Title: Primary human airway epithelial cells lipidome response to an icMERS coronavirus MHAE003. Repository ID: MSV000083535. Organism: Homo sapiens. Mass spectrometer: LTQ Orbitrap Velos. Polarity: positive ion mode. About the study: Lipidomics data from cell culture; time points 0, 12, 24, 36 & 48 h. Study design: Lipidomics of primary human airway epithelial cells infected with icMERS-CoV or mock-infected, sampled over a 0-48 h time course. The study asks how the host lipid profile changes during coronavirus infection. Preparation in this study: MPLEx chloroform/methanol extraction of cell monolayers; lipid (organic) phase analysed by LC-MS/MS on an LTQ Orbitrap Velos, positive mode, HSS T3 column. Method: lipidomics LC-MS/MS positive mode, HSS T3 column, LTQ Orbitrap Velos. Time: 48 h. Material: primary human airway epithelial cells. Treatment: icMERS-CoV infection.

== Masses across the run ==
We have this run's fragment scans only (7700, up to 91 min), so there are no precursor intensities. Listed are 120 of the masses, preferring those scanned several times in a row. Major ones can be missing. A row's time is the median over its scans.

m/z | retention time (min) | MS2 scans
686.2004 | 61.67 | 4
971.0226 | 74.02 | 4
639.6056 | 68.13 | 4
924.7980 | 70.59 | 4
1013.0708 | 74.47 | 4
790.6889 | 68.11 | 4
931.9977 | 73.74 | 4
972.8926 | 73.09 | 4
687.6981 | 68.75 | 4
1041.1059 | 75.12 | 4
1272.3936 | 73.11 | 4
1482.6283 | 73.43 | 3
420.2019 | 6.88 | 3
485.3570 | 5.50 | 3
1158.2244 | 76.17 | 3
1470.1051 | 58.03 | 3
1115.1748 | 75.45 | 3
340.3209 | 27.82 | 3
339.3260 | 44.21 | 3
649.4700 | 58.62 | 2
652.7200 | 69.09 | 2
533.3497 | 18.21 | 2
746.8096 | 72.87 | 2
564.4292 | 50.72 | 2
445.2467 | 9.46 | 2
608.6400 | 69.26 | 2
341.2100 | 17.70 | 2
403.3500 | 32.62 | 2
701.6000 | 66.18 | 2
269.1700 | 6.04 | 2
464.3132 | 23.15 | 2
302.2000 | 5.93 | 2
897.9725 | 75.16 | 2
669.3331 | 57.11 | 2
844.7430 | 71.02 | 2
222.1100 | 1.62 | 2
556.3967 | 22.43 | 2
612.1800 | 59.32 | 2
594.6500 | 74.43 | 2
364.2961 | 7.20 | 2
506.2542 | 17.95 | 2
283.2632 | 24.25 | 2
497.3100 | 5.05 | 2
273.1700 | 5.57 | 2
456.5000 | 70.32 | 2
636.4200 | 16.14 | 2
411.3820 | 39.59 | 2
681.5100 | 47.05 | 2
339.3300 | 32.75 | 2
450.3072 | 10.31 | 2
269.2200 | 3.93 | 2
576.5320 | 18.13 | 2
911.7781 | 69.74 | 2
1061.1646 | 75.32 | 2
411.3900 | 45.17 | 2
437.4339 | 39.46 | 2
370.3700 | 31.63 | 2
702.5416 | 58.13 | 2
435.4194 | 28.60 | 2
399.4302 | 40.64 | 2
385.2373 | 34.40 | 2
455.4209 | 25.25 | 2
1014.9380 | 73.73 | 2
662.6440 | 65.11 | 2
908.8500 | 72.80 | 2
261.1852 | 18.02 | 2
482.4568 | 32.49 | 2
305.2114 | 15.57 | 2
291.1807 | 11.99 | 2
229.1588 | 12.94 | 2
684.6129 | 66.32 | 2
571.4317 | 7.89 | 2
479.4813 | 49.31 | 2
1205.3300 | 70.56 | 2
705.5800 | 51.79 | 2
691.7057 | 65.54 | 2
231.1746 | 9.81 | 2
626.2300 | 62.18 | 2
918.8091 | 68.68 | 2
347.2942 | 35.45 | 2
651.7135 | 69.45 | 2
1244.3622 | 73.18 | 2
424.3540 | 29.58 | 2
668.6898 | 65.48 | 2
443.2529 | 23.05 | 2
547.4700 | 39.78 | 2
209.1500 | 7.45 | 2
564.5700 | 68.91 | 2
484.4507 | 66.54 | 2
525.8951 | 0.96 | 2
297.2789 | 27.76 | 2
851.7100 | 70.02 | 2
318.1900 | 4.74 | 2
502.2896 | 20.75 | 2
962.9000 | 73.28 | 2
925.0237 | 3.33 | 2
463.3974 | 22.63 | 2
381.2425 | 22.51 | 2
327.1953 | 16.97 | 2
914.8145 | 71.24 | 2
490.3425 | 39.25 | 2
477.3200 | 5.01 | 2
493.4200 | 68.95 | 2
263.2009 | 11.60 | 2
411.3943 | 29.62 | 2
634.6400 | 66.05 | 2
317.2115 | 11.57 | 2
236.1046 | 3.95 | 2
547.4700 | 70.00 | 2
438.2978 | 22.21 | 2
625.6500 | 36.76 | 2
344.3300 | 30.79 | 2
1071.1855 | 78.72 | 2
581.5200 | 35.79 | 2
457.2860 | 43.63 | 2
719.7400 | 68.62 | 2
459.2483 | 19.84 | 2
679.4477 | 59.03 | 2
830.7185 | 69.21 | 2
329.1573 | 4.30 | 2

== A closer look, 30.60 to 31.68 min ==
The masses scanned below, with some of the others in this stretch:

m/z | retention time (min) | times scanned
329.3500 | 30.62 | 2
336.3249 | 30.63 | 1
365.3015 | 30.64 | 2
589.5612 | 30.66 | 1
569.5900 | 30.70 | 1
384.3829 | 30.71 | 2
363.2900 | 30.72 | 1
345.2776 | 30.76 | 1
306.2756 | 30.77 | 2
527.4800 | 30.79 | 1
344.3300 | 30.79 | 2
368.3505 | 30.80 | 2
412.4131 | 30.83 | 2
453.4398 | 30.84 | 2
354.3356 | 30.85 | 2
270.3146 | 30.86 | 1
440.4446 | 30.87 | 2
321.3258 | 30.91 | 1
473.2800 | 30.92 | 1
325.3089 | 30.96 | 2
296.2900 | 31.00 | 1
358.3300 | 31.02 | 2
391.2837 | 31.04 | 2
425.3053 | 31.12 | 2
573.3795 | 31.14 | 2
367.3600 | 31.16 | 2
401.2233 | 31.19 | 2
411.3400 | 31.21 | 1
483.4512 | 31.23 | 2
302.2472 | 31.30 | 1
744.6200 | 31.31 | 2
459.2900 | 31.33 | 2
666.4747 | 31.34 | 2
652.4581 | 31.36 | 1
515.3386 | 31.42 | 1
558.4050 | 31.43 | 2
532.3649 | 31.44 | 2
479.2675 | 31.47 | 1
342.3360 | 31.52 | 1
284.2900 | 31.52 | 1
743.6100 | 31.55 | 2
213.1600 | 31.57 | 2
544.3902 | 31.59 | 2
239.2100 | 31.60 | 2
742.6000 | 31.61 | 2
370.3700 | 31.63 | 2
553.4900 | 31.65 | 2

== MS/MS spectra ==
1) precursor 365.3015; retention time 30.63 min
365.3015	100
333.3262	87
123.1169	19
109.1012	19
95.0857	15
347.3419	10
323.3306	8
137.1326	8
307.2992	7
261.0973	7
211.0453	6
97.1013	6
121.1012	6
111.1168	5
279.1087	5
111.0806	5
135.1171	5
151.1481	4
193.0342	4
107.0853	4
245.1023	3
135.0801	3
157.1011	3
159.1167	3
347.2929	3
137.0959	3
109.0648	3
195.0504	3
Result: By mass alone: 151.1481 C11H19+, 137.1326 C10H17+, 135.1171 C10H15+, 123.1169 C9H15+, 121.1012 C9H13+, 111.1168 C8H15+, 109.1012 C8H13+, 97.1013 C7H13+, 95.0857 C7H11+. No formula scored well. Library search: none.

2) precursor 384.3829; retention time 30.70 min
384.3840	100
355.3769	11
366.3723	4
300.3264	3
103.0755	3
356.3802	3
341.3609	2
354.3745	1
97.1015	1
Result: Tentative composition C24H50NO2+.

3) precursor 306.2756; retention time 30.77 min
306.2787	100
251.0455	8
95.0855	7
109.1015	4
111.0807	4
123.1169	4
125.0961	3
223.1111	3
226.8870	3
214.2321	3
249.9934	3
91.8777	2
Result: Tentative composition C18H37NNaO+. This ion alone may not settle the call.
Peaks:
95.0855 = C7H11+
109.1015 = C8H13+
111.0807 = C7H11O+
123.1169 = C9H15+
125.0961 = C8H13O+
306.2787 = precursor

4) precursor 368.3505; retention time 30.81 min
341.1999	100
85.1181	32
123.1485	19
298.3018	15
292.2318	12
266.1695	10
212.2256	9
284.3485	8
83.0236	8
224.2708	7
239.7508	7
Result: Tentative composition C23H46NO2+. A better scan would help confirm this. Some main peaks are unassigned, so the spectrum may be mixed.

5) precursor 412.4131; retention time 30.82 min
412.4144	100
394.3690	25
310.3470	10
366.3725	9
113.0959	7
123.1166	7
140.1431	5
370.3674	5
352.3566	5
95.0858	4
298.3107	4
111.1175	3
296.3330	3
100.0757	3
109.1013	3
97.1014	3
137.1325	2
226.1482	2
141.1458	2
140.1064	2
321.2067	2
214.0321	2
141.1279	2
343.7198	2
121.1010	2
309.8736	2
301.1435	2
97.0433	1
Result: Tentative composition C26H54NO2+. A better scan would help confirm this.
Peaks:
95.0858 = C7H11+
97.1014 = C7H13+
100.0757 = C5H10NO+
109.1013 = C8H13+
111.1175 = C8H15+
113.0959 = C7H13O+
121.1010 = C9H13+
123.1166 = C9H15+
137.1325 = C10H17+
140.1064 = C8H14NO+
140.1431 = C9H18N+
141.1279 = C9H17O+
296.3330 = C20H42N+ loss of C6H12O2
298.3107 = C19H40NO+ loss of C7H14O
310.3470 = C21H44N+ loss of C5H10O2
352.3566 = C23H46NO+ loss of C3H8O
366.3725 = C24H48NO+ loss of C2H6O
370.3674 = C23H48NO2+ loss of C3H6
412.4144 = precursor

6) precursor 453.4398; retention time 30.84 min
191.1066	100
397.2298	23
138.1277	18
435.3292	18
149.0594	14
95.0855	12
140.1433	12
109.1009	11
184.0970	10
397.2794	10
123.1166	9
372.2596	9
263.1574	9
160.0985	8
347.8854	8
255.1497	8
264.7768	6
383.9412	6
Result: Tentative composition C28H57N2O2+. This ion alone may not settle the call.

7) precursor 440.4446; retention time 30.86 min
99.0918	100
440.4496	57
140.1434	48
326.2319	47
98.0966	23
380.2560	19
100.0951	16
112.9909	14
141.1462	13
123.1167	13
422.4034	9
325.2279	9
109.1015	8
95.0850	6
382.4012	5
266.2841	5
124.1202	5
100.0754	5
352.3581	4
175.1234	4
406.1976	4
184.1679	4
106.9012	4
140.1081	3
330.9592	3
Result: Tentative composition C28H58NO2+. A better scan would help confirm this. Some main peaks are unassigned, so the spectrum may be mixed.

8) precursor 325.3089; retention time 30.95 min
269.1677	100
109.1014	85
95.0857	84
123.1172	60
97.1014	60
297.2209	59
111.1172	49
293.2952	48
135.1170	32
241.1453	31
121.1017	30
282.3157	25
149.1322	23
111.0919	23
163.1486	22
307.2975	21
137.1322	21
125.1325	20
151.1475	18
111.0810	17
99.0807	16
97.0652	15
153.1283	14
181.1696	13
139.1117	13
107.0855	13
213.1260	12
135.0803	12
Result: C21H41O2+; most likely C21H40O2 as [M+H]+. No structure assigned.
Peaks:
95.0857 = C7H11+
97.0652 = C6H9O+
97.1014 = C7H13+
99.0807 = C6H11O+
107.0855 = C8H11+
109.1014 = C8H13+
111.0810 = C7H11O+
111.1172 = C8H15+
121.1017 = C9H13+
123.1172 = C9H15+
125.1325 = C9H17+
135.1170 = C10H15+
137.1322 = C10H17+ loss of C11H24O2
139.1117 = C9H15O+ loss of C12H26O
149.1322 = C11H17+
151.1475 = C11H19+ loss of C10H22O2
153.1283 = C10H17O+ loss of C11H24O
163.1486 = C12H19+
307.2975 = C21H39O+ loss of H2O

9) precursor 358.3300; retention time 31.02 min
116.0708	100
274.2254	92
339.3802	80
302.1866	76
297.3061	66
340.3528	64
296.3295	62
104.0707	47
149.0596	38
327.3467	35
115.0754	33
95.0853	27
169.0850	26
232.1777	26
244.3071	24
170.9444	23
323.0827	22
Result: By mass alone: 116.0708 C5H10NO2+, 104.0707 C4H10NO2+, 95.0853 C7H11+. No formula scored well. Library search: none.

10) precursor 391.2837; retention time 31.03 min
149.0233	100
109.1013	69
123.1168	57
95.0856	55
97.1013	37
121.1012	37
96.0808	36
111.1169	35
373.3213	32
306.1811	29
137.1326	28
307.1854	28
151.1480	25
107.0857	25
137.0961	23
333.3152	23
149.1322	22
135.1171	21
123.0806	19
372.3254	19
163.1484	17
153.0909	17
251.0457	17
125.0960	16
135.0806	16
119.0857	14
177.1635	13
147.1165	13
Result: Tentative composition C24H39O4+.
Peaks:
95.0856 = C7H11+
97.1013 = C7H13+
107.0857 = C8H11+
109.1013 = C8H13+
111.1169 = C8H15+
119.0857 = C9H11+
121.1012 = C9H13+
123.0806 = C8H11O+
123.1168 = C9H15+
125.0960 = C8H13O+
135.0806 = C9H11O+
135.1171 = C10H15+
137.0961 = C9H13O+
137.1326 = C10H17+
147.1165 = C11H15+
149.0233 = C8H5O3+
149.1322 = C11H17+
151.1480 = C11H19+
153.0909 = C9H13O2+
163.1484 = C12H19+
177.1635 = C13H21+
306.1811 = C18H26O4+•

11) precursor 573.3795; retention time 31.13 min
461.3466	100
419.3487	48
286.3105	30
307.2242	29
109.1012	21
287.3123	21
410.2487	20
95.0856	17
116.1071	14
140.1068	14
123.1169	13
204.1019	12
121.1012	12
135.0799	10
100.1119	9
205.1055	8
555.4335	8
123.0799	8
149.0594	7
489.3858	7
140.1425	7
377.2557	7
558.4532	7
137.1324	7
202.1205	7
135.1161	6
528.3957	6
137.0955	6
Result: By mass alone: 140.1425 C9H18N+, 137.1324 C10H17+, 123.1169 C9H15+, 121.1012 C9H13+, 109.1012 C8H13+, 100.1119 C6H14N+, 95.0856 C7H11+. No formula scored well. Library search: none.

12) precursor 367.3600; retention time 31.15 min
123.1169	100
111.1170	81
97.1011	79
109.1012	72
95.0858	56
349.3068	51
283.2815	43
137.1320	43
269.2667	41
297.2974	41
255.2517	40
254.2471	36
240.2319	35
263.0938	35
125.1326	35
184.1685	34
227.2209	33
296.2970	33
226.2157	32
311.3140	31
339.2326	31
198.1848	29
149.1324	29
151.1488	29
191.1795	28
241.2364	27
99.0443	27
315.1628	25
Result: By mass alone: 151.1488 C11H19+, 149.1324 C11H17+, 137.1320 C10H17+, 125.1326 C9H17+, 123.1169 C9H15+, 111.1170 C8H15+, 109.1012 C8H13+, 97.1011 C7H13+, 95.0858 C7H11+. No formula scored well. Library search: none.

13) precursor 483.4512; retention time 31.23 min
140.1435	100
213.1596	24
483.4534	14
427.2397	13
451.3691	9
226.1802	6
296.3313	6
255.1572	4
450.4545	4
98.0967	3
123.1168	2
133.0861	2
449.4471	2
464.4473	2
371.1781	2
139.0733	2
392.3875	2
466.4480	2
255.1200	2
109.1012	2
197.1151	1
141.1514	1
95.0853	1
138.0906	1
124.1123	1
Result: By mass alone: 140.1435 C9H18N+. Candidate ion formulas, none certain: C29H59N2O3+ 0.14. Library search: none.

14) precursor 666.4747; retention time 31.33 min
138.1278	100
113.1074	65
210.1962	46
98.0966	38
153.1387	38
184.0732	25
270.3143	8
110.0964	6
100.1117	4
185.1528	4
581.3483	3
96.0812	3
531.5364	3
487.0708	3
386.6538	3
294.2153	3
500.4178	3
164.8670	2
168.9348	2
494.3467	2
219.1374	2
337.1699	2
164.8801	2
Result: By mass alone: 153.1387 C9H17N2+, 138.1278 C9H16N+, 113.1074 C6H13N2+, 110.0964 C7H12N+, 98.0966 C6H12N+. No formula scored well. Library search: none.

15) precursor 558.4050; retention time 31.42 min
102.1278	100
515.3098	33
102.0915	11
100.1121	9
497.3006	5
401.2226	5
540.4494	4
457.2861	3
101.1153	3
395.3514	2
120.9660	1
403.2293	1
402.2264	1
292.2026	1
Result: By mass alone: 102.1278 C6H16N+, 100.1121 C6H14N+. No formula scored well. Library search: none.

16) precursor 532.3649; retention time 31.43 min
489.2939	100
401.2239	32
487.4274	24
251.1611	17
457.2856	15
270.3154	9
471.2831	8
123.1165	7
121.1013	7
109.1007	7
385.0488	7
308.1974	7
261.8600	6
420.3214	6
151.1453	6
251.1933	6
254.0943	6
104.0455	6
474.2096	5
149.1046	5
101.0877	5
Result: By mass alone: 123.1165 C9H15+, 121.1013 C9H13+, 109.1007 C8H13+. No formula scored well. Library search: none.

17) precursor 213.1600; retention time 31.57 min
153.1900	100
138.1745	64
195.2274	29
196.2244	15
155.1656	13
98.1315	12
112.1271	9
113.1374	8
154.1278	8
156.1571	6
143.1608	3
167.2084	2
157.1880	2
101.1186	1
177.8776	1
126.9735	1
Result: Tentative composition C11H21N2O2+. Some main peaks are unassigned, so the spectrum may be mixed.

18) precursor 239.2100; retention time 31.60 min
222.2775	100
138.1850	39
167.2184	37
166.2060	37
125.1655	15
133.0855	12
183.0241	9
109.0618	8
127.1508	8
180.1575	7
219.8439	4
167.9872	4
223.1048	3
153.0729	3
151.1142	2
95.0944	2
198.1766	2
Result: Composition C14H27N2O+; not identified further. A better scan would help confirm this. Some main peaks are unassigned, so the spectrum may be mixed.

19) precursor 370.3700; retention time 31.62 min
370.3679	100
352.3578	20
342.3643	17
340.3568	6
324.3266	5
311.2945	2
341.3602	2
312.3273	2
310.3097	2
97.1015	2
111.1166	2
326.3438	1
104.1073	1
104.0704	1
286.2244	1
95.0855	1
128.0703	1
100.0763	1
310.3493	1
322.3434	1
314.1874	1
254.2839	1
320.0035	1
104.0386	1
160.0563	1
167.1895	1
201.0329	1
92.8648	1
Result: Tentative composition C23H48NO2+.
Peaks:
95.0855 = C7H11+
97.1015 = C7H13+
100.0763 = C5H10NO+
104.0704 = C4H10NO2+
104.1073 = C5H14NO+
111.1166 = C8H15+
310.3097 = C20H40NO+ loss of C3H8O
310.3493 = C21H44N+ loss of C2H4O2
311.2945 = C20H39O2+ loss of C3H9N
312.3273 = C20H42NO+ loss of C3H6O
324.3266 = C21H42NO+ loss of C2H6O
326.3438 = C21H44NO+ loss of C2H4O
340.3568 = C22H46NO+ loss of CH2O
352.3578 = C23H46NO+ loss of H2O
370.3679 = precursor

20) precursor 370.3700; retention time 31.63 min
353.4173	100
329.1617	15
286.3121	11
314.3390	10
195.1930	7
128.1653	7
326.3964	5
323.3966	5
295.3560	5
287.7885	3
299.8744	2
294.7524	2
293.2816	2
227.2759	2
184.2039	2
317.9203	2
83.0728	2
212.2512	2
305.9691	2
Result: Tentative composition C23H48NO2+. A better scan would help confirm this. Some main peaks are unassigned, so the spectrum may be mixed.

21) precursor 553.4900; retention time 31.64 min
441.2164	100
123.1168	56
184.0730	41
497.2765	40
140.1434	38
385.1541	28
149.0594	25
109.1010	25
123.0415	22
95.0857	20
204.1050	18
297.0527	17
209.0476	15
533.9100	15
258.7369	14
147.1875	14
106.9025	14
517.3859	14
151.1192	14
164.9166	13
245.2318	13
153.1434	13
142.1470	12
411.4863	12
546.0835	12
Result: By mass alone: 140.1434 C9H18N+, 123.1168 C9H15+, 109.1010 C8H13+, 95.0857 C7H11+. No formula scored well. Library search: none.

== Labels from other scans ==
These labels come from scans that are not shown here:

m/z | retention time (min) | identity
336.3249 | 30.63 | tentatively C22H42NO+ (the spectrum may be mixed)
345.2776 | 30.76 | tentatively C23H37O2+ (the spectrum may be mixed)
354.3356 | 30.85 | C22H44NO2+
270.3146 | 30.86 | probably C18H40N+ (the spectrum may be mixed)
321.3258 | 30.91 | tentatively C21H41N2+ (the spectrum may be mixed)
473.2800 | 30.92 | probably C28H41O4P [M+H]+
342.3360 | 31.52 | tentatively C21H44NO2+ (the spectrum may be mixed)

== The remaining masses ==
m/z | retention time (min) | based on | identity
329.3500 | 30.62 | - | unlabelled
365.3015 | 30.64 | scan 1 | unlabelled
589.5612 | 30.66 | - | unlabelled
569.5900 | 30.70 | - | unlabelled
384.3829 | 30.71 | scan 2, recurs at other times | tentatively C24H50NO2+ (perhaps background, or a peak's tail)
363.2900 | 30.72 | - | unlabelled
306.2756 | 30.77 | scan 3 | tentatively C18H37NNaO+
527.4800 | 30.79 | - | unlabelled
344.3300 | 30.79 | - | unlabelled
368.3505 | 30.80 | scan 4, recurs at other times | tentatively C23H46NO2+ (the spectrum may be mixed) (perhaps background, or a peak's tail)
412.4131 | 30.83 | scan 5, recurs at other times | tentatively C26H54NO2+ (perhaps background, or a peak's tail)
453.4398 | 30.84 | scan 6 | tentatively C28H57N2O2+
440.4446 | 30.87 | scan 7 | tentatively C28H58NO2+ (the spectrum may be mixed)
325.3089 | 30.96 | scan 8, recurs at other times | probably C21H40O2 [M+H]+ (perhaps background, or a peak's tail)
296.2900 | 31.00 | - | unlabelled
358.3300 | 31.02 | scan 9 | unlabelled
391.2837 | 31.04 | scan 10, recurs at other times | tentatively C24H39O4+ (perhaps background, or a peak's tail)
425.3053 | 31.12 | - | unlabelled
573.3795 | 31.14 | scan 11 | unlabelled
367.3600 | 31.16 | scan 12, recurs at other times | unlabelled (perhaps background, or a peak's tail)
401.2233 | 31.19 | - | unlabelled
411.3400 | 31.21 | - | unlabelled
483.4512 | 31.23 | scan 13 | unlabelled
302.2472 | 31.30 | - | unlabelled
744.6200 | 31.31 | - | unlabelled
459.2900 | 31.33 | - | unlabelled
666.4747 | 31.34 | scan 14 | unlabelled
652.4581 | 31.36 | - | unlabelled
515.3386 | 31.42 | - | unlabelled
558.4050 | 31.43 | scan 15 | unlabelled
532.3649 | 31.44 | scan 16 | unlabelled
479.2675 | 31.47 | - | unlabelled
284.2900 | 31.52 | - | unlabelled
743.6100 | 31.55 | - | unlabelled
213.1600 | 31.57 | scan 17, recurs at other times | tentatively C11H21N2O2+ (the spectrum may be mixed) (perhaps background, or a peak's tail)
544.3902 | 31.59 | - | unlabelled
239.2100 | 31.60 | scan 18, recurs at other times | probably C14H27N2O+ (the spectrum may be mixed) (perhaps background, or a peak's tail)
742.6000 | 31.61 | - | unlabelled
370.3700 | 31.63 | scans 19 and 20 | tentatively C23H48NO2+
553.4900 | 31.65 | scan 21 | unlabelled